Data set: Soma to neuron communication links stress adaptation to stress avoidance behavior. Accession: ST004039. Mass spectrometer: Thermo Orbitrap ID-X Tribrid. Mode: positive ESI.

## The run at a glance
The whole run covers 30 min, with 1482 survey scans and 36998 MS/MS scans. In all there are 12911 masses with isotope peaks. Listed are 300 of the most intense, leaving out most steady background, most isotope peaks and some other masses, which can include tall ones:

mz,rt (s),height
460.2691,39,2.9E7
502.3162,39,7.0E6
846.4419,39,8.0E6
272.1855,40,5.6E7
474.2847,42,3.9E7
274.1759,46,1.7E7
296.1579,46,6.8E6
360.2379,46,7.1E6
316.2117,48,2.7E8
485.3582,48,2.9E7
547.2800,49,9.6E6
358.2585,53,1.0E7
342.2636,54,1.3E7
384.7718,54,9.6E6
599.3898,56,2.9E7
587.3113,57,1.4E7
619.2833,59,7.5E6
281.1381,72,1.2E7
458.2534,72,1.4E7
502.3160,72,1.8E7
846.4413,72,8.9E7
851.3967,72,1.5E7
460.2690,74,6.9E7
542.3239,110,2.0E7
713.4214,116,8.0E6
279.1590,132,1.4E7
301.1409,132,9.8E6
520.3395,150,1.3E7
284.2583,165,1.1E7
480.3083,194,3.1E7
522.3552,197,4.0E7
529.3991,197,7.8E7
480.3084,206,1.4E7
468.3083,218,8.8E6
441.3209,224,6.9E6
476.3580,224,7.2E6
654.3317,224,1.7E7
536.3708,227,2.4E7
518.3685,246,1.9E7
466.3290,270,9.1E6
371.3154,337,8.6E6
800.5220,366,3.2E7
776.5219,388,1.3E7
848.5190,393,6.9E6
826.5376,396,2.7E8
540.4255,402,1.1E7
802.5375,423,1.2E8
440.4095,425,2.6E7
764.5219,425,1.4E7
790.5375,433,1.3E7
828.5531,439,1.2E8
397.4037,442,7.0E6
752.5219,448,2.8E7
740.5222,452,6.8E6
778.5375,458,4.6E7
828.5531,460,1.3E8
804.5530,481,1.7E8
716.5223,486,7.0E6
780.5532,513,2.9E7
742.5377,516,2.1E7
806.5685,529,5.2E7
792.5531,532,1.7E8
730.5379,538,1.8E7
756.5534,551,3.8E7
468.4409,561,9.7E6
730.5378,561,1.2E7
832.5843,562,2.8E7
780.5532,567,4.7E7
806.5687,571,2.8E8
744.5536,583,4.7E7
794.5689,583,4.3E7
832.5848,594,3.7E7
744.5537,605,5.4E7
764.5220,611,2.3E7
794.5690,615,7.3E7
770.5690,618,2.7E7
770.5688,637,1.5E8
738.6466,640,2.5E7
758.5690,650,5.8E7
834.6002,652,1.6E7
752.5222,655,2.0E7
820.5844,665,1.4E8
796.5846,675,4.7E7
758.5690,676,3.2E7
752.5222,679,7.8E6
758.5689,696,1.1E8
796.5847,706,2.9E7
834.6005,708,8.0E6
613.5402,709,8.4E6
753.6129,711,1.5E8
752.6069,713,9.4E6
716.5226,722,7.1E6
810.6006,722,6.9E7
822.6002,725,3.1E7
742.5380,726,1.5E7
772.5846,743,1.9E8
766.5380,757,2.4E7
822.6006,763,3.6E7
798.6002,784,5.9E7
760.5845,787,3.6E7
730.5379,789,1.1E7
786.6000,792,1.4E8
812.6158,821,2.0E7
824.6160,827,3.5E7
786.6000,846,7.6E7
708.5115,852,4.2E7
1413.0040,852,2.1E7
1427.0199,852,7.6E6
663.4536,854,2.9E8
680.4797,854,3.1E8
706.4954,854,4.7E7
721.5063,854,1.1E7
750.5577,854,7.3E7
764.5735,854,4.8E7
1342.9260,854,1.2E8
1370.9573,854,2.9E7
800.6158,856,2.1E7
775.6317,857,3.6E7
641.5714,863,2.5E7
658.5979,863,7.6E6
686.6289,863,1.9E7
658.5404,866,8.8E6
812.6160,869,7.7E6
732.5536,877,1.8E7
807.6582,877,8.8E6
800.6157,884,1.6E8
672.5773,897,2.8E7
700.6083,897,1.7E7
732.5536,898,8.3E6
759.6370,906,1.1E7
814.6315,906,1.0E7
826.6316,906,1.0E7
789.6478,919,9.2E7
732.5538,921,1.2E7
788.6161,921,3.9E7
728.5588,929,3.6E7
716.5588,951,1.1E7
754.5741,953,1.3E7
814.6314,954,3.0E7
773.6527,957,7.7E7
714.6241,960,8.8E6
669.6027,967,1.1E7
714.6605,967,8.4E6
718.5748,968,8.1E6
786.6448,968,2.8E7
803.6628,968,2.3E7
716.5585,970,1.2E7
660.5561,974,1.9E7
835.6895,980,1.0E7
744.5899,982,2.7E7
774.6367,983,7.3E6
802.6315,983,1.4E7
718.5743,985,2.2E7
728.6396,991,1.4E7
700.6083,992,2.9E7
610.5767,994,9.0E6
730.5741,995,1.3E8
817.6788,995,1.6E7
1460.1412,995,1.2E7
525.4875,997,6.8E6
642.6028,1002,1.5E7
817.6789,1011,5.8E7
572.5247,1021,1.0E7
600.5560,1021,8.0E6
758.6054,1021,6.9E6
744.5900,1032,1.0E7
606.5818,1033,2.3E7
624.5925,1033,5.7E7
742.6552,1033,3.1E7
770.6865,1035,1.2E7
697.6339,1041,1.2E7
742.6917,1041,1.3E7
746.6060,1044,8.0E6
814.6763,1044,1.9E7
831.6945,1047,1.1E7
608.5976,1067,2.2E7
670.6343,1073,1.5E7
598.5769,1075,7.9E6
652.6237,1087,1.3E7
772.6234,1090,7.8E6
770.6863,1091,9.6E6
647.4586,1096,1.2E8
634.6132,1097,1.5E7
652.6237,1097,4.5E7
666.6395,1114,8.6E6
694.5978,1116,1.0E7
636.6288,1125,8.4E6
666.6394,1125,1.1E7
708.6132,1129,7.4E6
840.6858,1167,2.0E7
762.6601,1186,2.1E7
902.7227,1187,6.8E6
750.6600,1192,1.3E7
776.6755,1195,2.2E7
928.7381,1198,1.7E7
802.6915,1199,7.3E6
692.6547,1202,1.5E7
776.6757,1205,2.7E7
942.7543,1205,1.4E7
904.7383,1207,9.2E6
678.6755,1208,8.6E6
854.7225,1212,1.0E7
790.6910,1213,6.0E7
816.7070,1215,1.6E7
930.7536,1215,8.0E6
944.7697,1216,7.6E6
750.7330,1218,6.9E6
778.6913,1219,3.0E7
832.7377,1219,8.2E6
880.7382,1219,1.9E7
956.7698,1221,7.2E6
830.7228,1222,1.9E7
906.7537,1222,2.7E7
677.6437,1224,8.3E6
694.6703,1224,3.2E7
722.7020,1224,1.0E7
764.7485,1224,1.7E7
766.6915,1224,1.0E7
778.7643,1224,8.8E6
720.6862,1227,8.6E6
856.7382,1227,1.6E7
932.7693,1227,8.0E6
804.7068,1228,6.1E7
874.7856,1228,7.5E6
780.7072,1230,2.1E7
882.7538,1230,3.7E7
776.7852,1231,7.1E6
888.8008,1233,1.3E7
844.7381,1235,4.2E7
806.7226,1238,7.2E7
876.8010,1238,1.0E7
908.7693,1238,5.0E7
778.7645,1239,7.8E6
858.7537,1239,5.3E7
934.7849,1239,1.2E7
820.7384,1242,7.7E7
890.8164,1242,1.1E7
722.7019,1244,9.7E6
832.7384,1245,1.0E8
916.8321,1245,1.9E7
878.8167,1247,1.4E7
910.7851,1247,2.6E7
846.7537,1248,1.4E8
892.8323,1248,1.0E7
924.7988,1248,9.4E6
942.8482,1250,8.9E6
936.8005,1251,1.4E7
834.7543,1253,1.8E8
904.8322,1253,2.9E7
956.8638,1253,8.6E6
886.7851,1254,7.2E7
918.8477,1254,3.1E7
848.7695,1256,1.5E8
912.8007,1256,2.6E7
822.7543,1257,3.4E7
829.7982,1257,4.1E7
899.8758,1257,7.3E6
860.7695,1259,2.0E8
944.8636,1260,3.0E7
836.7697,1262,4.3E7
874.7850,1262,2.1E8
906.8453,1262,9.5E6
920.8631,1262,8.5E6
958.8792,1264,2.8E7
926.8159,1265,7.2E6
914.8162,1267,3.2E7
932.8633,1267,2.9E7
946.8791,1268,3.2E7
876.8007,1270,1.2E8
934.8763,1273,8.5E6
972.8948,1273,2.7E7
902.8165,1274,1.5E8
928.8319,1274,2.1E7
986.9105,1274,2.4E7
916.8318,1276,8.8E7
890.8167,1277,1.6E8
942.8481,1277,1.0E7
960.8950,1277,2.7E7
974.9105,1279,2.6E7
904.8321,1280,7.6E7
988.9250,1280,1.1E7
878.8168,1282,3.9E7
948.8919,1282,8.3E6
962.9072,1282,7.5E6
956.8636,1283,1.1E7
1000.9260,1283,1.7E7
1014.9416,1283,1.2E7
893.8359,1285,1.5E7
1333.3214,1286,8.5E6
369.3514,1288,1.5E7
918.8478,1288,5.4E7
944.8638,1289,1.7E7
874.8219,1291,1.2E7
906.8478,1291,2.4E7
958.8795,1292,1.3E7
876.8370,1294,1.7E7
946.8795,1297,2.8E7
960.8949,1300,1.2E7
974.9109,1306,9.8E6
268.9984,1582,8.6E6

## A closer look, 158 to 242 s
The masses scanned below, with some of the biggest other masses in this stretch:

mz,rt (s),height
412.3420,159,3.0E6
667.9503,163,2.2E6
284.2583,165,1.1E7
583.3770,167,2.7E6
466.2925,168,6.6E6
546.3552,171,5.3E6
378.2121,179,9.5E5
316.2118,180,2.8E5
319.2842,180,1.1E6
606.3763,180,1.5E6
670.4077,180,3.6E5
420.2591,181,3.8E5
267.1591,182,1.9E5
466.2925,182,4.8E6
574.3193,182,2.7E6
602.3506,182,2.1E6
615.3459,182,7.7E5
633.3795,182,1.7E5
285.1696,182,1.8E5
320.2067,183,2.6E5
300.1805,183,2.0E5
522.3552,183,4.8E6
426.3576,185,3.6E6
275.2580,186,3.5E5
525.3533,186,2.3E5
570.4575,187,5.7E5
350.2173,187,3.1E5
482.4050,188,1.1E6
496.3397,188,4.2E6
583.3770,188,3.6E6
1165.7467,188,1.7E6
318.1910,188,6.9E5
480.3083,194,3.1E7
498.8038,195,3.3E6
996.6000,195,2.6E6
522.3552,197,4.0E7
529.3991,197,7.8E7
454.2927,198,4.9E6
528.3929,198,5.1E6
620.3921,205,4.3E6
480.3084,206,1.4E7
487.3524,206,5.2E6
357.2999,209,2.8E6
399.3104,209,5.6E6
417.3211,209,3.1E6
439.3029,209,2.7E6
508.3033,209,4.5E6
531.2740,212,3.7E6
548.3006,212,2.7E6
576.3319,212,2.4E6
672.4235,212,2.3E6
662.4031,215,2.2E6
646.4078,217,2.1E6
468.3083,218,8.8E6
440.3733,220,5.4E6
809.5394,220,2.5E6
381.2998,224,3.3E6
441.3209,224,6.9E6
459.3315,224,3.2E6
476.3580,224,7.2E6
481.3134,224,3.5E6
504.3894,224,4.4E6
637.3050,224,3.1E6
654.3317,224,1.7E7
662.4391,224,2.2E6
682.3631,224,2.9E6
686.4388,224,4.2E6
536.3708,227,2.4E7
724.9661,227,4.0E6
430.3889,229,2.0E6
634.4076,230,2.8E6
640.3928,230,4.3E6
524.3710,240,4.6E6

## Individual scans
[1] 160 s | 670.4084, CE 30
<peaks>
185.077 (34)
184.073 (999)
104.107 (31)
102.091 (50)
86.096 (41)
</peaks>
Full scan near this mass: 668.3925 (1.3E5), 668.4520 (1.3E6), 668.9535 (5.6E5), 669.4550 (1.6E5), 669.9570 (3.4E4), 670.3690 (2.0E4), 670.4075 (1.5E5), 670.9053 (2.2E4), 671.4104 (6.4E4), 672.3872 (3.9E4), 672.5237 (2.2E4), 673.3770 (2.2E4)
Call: Tentative composition C35H61NO9P+. This scan alone may not settle the call.
Peak assignments:
- 184.073 C5H15NO4P+
- 102.091 C5H12NO+
- 86.096 C5H12N+

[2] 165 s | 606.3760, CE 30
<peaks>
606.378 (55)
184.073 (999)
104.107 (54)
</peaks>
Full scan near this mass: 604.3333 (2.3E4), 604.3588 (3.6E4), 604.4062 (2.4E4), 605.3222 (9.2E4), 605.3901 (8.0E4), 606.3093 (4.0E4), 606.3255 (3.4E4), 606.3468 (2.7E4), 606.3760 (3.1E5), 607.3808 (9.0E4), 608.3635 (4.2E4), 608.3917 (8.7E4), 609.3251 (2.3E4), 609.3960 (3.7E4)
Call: A weak lead: PC 22:2;O, C30H56NO9P, [M+H]+.
Peak assignments:
- 606.378 C30H57NO9P+ precursor
- 184.073 C5H15NO4P+
- 104.107 C5H14NO+

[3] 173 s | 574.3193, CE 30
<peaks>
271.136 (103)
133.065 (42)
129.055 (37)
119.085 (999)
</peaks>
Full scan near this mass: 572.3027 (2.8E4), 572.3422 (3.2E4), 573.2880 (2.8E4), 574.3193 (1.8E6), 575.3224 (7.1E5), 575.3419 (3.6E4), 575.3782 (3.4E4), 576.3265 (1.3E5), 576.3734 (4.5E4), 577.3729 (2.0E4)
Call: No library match. Ranked ion formulas (unconfirmed): C32H48NO6S+, score 0.41. Fragments with one fitting formula: 119.085 C9H11+.

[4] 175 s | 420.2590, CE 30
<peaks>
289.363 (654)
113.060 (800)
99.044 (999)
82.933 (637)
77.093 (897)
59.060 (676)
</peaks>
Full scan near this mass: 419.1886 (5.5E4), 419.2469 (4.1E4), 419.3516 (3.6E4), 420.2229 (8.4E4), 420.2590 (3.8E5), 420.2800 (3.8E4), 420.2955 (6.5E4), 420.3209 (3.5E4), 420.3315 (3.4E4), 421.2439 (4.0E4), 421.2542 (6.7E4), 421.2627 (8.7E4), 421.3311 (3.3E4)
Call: Tentative composition C20H38NO8+. This scan alone may not settle the call. Much of the strong signal is not assigned to this ion.

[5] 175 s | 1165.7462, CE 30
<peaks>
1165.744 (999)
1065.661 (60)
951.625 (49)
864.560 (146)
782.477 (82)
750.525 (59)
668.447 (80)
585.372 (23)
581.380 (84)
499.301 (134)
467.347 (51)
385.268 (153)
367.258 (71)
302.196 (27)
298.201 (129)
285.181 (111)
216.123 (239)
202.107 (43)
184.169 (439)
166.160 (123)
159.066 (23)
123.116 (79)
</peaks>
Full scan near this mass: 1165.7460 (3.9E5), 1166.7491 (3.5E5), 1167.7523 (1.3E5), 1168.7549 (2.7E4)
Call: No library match. Formula: undetermined. Fragments with one fitting formula: 159.066 C8H7N4+, 123.116 C9H15+.

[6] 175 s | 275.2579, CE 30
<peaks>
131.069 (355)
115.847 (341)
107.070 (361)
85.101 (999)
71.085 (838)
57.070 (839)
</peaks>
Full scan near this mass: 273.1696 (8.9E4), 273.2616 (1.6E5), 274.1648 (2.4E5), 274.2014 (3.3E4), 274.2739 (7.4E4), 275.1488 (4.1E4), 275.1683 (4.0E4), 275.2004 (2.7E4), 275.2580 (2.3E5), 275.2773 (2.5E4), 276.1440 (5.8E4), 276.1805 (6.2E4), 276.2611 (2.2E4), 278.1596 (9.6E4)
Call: Ion C16H35O3+, likely [M+H]+ of C16H34O3; structure open. This scan alone may not settle the call.
Peak assignments:
- 107.070 C4H11O3+
- 85.101 C6H13+
- 71.085 C5H11+
- 57.070 C4H9+
Chance of each structure for C16H34O3 [M+H]+:
- 1-(1-decoxypropan-2-yloxy)propan-2-ol, CCCCCCCCCCOCC(C)OCC(C)O 10%
- CC(C)CCCC(C)CCOCC(C)OCC(C)O (in silico) 7%
- other 83%

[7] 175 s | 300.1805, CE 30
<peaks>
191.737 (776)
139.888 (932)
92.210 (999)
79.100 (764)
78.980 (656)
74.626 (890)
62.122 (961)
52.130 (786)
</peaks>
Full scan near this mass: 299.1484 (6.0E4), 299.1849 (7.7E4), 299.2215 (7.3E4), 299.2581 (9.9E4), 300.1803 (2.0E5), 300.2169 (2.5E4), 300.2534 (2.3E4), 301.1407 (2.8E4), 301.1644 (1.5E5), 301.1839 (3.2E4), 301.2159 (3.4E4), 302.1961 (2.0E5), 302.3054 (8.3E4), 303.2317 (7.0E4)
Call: Tentative composition C15H26NO5+. This scan alone may not settle the call. Much of the strong signal is not assigned to this ion.

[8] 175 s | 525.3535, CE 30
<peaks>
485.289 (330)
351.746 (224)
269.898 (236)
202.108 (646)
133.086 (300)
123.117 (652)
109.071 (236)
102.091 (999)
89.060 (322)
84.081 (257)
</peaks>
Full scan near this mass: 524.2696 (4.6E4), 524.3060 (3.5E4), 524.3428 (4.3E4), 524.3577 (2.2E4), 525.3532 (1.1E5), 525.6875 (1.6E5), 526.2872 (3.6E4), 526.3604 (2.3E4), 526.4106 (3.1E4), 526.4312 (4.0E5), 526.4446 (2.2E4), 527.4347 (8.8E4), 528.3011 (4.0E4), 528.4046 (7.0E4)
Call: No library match. Formula: undetermined. Fragments with one fitting formula: 133.086 C6H13O3+, 123.117 C9H15+, 102.091 C5H12NO+, 89.060 C4H9O2+, 84.081 C5H10N+. The spectrum may be mixed.

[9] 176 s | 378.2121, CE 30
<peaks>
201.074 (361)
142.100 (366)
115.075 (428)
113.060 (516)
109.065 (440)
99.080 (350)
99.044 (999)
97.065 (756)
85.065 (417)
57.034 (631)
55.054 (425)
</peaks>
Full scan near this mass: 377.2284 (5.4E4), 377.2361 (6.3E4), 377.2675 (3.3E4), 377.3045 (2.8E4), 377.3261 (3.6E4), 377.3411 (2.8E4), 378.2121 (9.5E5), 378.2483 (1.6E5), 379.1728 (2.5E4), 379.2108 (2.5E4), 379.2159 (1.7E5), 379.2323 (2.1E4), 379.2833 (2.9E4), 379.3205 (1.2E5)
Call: Ion C17H32NO8+, likely [M+NH4]+ of C17H28O8; structure open.
Peak assignments:
- 201.074 C9H13O5+
- 115.075 C6H11O2+
- 113.060 C6H9O2+
- 109.065 C7H9O+
- 99.080 C6H11O+
- 99.044 C5H7O2+
- 97.065 C6H9O+
- 85.065 C5H9O+
- 57.034 C3H5O+
- 55.054 C4H7+
Chance of each structure for C17H28O8 [M+NH4]+:
- C(OCC(COCC1CO1)(COCC1CO1)COCC1CO1)C1CO1 28%
- CCC(=O)OCC(COC(=O)CC)(COC(=O)CC)COC(=O)CC 5%
- other 67%

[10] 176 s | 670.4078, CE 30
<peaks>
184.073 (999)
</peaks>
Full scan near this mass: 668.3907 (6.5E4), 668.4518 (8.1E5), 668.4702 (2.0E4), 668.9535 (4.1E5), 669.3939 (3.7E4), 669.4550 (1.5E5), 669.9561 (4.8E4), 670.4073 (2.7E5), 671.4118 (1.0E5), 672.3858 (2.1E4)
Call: Tentative composition C35H61NO9P+. This scan alone may not settle the call.
Peak assignments:
- 184.073 C5H15NO4P+

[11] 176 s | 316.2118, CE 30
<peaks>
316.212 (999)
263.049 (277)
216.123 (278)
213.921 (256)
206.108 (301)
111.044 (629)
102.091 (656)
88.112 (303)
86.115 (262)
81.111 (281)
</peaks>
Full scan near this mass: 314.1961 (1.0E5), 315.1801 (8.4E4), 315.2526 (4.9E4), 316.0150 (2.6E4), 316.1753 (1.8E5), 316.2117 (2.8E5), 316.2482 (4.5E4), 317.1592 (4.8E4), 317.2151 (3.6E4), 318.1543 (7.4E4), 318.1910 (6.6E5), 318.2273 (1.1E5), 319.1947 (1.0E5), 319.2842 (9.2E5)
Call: Tentative composition C16H30NO5+. This scan alone may not settle the call.
Peak assignments:
- 316.212 C16H30NO5+ precursor
- 216.123 C10H18NO4+
- 111.044 C6H7O2+
- 102.091 C5H12NO+
- 88.112 C5H14N+

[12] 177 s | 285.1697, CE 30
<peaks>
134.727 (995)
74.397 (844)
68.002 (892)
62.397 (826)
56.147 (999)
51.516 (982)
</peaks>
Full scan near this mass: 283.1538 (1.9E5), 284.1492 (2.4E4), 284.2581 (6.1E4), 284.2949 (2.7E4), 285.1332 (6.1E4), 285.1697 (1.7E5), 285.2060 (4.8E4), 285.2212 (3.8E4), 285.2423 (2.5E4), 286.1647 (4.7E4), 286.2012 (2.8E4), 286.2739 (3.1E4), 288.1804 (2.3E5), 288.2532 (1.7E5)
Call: The ion is C15H25O5+. This scan alone may not settle the call. Much of the strong signal is not assigned to this ion.

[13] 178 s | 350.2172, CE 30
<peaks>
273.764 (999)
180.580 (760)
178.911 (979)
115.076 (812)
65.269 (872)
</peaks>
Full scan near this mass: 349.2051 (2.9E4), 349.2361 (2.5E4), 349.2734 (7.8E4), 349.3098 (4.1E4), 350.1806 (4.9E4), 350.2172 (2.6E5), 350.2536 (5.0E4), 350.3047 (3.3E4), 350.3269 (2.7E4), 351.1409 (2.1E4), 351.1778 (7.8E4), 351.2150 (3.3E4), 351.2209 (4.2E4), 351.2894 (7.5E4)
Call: Tentative composition C16H32NO7+. This scan alone may not settle the call. Much of the strong signal is not assigned to this ion.

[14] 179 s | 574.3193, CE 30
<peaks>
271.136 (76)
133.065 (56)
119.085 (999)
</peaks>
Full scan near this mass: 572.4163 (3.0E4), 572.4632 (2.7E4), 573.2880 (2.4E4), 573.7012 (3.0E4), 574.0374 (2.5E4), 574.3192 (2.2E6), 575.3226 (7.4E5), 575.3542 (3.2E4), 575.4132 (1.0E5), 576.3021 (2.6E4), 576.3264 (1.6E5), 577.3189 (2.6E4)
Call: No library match. Ranked ion formulas (unconfirmed): C32H48NO6S+, score 0.89. Under C32H48NO6S+: peaks explained: 271.136 C14H23O3S+, 133.065 C9H9O+, 119.085 C9H11+.

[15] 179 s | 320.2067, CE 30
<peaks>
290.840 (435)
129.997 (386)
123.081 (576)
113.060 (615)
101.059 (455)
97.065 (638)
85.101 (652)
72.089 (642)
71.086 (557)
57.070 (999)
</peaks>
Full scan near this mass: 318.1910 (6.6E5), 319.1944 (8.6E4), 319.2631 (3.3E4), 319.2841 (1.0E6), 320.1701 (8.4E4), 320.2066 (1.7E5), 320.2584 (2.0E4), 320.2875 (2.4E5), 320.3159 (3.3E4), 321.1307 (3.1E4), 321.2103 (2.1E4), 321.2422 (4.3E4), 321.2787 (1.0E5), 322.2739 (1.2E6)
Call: Tentative composition C15H30NO6+. This scan alone may not settle the call. The spectrum may be mixed.
Peak assignments:
- 123.081 C8H11O+
- 113.060 C6H9O2+
- 101.059 C5H9O2+
- 97.065 C6H9O+
- 85.101 C6H13+
- 71.086 C5H11+
- 57.070 C4H9+

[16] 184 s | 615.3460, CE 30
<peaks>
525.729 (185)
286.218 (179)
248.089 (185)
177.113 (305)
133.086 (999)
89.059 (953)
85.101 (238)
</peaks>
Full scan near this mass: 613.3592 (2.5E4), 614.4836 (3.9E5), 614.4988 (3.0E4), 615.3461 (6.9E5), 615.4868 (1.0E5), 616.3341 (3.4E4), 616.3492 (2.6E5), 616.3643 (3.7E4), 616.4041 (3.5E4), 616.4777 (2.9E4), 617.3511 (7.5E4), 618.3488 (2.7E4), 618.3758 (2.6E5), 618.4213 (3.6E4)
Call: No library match. Formula: undetermined. Fragments with one fitting formula: 133.086 C6H13O3+, 89.059 C4H9O2+, 85.101 C6H13+.

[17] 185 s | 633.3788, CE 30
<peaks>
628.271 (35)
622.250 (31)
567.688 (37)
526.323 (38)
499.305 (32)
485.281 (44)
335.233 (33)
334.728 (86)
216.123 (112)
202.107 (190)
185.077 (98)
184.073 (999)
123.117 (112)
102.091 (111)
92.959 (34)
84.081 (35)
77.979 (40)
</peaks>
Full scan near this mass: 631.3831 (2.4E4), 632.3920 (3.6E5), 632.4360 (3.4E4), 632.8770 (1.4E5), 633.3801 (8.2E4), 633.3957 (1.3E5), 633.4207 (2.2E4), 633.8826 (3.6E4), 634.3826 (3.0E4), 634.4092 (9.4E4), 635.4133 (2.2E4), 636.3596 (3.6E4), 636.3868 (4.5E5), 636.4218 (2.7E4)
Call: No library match. Formula: undetermined. Fragments with one fitting formula: 123.117 C9H15+, 102.091 C5H12NO+. The spectrum may be mixed.

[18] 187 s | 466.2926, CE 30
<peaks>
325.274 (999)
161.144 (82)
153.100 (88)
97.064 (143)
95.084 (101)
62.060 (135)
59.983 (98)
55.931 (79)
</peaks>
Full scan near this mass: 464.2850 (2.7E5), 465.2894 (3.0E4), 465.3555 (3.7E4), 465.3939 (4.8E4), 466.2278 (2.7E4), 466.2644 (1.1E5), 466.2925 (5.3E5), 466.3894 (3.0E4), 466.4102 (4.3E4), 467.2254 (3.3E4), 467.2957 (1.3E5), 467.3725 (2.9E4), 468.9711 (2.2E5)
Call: Lipid: LPE 17:1 (C22H44NO7P, [M+H]+).
Peak assignments:
- 325.274 C20H37O3+
- 97.064 C6H9O+
- 95.084 C7H11+
- 62.060 C2H8NO+

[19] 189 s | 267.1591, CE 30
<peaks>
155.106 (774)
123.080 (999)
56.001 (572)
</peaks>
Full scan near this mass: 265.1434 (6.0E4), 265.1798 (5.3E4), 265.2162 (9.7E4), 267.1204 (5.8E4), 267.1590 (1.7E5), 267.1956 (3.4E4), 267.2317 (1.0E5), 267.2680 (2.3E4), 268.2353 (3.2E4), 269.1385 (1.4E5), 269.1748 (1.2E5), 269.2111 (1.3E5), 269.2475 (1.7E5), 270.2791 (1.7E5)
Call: The ion is C15H23O4+.
Peak assignments:
- 155.106 C9H15O2+
- 123.080 C8H11O+

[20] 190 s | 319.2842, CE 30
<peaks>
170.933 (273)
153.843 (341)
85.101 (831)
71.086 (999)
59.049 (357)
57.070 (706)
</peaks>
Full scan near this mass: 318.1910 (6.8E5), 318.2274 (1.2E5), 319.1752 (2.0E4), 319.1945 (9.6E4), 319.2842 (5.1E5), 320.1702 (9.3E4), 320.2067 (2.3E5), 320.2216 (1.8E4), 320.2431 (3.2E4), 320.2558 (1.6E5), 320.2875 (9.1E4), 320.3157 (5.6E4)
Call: Ion C18H39O4+, likely [M+H]+ of C18H38O4; structure open. Class: Organooxygen compounds.
Peak assignments:
- 85.101 C6H13+
- 71.086 C5H11+
- 59.049 C3H7O+
- 57.070 C4H9+

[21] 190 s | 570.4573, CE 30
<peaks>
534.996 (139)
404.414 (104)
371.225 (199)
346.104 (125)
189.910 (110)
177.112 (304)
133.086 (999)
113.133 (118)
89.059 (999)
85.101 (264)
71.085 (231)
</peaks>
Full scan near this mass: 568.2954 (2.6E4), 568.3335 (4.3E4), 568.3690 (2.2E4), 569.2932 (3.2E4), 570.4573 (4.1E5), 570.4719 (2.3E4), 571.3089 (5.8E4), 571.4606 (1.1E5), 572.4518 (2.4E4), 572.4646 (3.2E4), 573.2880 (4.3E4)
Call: Ion C29H64NO9+, likely [M+NH4]+ of C29H60O9; structure open.
Peak assignments:
- 177.112 C8H17O4+
- 133.086 C6H13O3+
- 113.133 C8H17+
- 89.059 C4H9O2+
- 85.101 C6H13+
- 71.085 C5H11+
Chance of each structure for C29H60O9 [M+NH4]+:
- CCCCCCCCCCCC(C)OCCOCCOCCOCCOCCOCCOCCOCCO 26%
- CCCCCCCCCCCCCOCCOCCOCCOCCOCCOCCOCCOCCO 14%
- CCCCCCCCCCC(CC)OCCOCCOCCOCCOCCOCCOCCOCCO (in silico) 4%
- CCCCCCC(CCCCCC)OCCOCCOCCOCCOCCOCCOCCOCCO (in silico) 3%
- other 53%

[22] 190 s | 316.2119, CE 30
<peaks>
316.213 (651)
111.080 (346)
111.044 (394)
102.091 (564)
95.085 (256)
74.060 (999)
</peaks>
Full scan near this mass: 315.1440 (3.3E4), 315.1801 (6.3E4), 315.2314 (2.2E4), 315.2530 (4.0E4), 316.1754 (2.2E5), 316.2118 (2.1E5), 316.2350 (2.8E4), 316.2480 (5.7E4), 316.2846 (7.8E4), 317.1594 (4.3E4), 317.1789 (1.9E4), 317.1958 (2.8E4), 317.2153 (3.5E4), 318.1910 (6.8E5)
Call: The ion is C16H30NO5+.
Peak assignments:
- 316.213 C16H30NO5+ precursor
- 111.080 C7H11O+
- 111.044 C6H7O2+
- 102.091 C5H12NO+
- 95.085 C7H11+
- 74.060 C3H8NO+

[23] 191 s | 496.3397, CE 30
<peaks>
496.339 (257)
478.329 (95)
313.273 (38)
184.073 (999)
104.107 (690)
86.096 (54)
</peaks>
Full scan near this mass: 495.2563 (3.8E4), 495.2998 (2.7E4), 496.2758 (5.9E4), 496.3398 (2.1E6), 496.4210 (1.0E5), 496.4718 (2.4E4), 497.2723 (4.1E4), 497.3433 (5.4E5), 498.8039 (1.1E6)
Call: LPC 16:0, C24H50NO7P, [M+H]+; lysophosphatidylcholine by its class-specific fragments.
Peak assignments:
- 496.339 C24H51NO7P+ precursor
- 478.329 C24H49NO6P+ loss of H2O
- 184.073 C5H15NO4P+
- 104.107 C5H14NO+
- 86.096 C5H12N+

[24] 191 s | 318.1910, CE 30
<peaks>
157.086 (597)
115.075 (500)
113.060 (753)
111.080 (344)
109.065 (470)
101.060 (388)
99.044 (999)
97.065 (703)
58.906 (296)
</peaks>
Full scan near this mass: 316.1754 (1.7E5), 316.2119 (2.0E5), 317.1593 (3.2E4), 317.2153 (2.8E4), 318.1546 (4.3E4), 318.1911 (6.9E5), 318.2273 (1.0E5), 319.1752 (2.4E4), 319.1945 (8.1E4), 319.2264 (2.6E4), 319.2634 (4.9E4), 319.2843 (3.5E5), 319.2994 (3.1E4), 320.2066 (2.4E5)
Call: Ion C15H28NO6+, likely [M+NH4]+ of C15H24O6; structure open.
Peak assignments:
- 157.086 C8H13O3+
- 115.075 C6H11O2+
- 113.060 C6H9O2+
- 111.080 C7H11O+
- 109.065 C7H9O+
- 101.060 C5H9O2+
- 99.044 C5H7O2+
- 97.065 C6H9O+

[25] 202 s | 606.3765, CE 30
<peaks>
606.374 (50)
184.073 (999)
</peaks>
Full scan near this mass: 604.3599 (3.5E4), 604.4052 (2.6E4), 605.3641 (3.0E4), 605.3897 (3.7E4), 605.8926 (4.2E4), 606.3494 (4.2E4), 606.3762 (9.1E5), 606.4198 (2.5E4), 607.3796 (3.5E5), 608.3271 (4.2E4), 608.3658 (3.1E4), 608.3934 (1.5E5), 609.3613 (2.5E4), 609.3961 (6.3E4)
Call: A weak lead: PC 22:2;O, C30H56NO9P, [M+H]+.
Peak assignments:
- 606.374 C30H57NO9P+ precursor
- 184.073 C5H15NO4P+

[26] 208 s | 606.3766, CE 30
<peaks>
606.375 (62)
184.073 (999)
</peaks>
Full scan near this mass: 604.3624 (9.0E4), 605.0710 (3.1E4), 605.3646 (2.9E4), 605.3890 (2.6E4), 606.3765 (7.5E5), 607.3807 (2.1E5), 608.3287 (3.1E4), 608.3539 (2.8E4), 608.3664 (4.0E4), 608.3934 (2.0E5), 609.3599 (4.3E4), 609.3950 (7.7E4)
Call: A weak lead: PC 22:2;O, C30H56NO9P, [M+H]+.
Peak assignments:
- 606.375 C30H57NO9P+ precursor
- 184.073 C5H15NO4P+

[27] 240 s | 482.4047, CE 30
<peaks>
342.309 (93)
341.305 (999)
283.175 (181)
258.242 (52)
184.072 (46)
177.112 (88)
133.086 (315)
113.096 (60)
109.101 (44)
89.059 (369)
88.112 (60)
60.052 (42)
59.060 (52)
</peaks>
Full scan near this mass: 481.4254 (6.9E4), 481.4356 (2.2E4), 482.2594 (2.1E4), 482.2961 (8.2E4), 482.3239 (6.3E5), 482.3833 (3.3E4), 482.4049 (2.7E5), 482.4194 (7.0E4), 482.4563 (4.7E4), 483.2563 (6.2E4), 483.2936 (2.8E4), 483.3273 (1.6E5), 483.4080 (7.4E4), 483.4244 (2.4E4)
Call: Ion C25H56NO7+, likely [M+NH4]+ of C25H52O7; structure open. Much of the strong signal is not assigned to this ion. The spectrum may be mixed.

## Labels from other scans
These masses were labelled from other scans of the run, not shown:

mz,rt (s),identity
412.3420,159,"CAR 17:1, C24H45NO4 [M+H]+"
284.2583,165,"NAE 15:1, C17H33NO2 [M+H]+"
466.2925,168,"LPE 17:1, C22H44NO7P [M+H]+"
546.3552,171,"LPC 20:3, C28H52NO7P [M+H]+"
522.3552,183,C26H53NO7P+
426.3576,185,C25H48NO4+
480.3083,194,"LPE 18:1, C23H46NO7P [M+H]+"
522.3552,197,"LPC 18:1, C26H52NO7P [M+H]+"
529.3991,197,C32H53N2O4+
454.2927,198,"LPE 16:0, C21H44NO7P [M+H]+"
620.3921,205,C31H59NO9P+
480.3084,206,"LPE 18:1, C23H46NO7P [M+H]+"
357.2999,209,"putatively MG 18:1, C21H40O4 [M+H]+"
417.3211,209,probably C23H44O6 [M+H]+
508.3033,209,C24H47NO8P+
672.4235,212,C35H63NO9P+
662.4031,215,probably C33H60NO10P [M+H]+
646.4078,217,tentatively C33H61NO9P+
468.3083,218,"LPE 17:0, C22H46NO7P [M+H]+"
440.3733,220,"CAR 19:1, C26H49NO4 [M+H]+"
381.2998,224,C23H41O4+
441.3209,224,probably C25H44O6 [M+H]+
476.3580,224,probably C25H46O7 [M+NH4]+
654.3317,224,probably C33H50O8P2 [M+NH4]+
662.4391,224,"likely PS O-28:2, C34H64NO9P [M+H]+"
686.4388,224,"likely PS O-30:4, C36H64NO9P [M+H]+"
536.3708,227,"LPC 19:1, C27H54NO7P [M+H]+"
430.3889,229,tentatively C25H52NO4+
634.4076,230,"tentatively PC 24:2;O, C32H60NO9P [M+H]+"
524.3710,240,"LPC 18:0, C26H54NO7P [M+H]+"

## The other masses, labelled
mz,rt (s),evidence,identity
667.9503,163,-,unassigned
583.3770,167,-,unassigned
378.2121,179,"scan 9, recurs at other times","probably C17H28O8 [M+NH4]+ (perhaps background, or a peak's tail)"
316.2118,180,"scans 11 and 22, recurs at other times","tentatively C16H30NO5+ (perhaps background, or a peak's tail)"
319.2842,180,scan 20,probably C18H38O4 [M+H]+
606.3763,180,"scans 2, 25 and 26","tentatively PC 22:2;O, C30H56NO9P [M+H]+"
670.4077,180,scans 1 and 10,tentatively C35H61NO9P+
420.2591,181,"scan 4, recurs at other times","tentatively C20H38NO8+ (the spectrum may be mixed) (perhaps background, or a peak's tail)"
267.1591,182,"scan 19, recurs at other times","C15H23O4+ (perhaps background, or a peak's tail)"
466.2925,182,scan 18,"LPE 17:1, C22H44NO7P [M+H]+"
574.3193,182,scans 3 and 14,unassigned
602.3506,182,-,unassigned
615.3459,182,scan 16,unassigned
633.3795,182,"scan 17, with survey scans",probably an isotope peak of 632.8769
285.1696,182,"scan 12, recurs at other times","probably C15H25O5+ (the spectrum may be mixed) (perhaps background, or a peak's tail)"
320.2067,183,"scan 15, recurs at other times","tentatively C15H30NO6+ (the spectrum may be mixed) (perhaps background, or a peak's tail)"
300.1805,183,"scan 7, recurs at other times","tentatively C15H26NO5+ (the spectrum may be mixed) (perhaps background, or a peak's tail)"
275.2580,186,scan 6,probably C16H34O3 [M+H]+
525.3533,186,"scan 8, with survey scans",probably an isotope peak of 522.3552
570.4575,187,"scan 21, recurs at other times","probably C29H60O9 [M+NH4]+ (perhaps background, or a peak's tail)"
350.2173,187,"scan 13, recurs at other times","tentatively C16H32NO7+ (the spectrum may be mixed) (perhaps background, or a peak's tail)"
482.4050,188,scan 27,probably C25H52O7 [M+NH4]+ (the spectrum may be mixed)
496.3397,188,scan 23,"LPC 16:0, C24H50NO7P [M+H]+"
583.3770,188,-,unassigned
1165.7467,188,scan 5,unassigned
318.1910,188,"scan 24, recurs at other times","probably C15H24O6 [M+NH4]+ (perhaps background, or a peak's tail)"
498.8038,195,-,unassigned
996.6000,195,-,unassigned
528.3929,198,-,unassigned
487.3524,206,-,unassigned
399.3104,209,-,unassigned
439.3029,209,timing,probably [M+Na]+ of the molecule that gives 417.3211 (C23H44O6)
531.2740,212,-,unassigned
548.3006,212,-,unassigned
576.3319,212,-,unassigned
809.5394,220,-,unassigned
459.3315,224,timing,probably [M+H]+ of the molecule that gives 476.3580 (C25H46O7)
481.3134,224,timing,probably [M+Na]+ of the molecule that gives 476.3580 (C25H46O7)
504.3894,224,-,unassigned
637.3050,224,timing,probably [M+H]+ of the molecule that gives 654.3317 (C33H50O8P2)
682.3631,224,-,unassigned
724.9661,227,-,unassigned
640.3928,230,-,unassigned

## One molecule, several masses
- At 209 s, 2 masses probably come from one molecule, C23H44O6: 417.3211 [M+H]+ and 439.3029 [M+Na]+.
- At 224 s, 2 masses probably come from one molecule, C33H50O8P2: 654.3317 [M+NH4]+ and 637.3050 [M+H]+.
- At 224 s, 3 masses probably come from one molecule, C25H46O7: 476.3580 [M+NH4]+, 459.3315 [M+H]+ and 481.3134 [M+Na]+.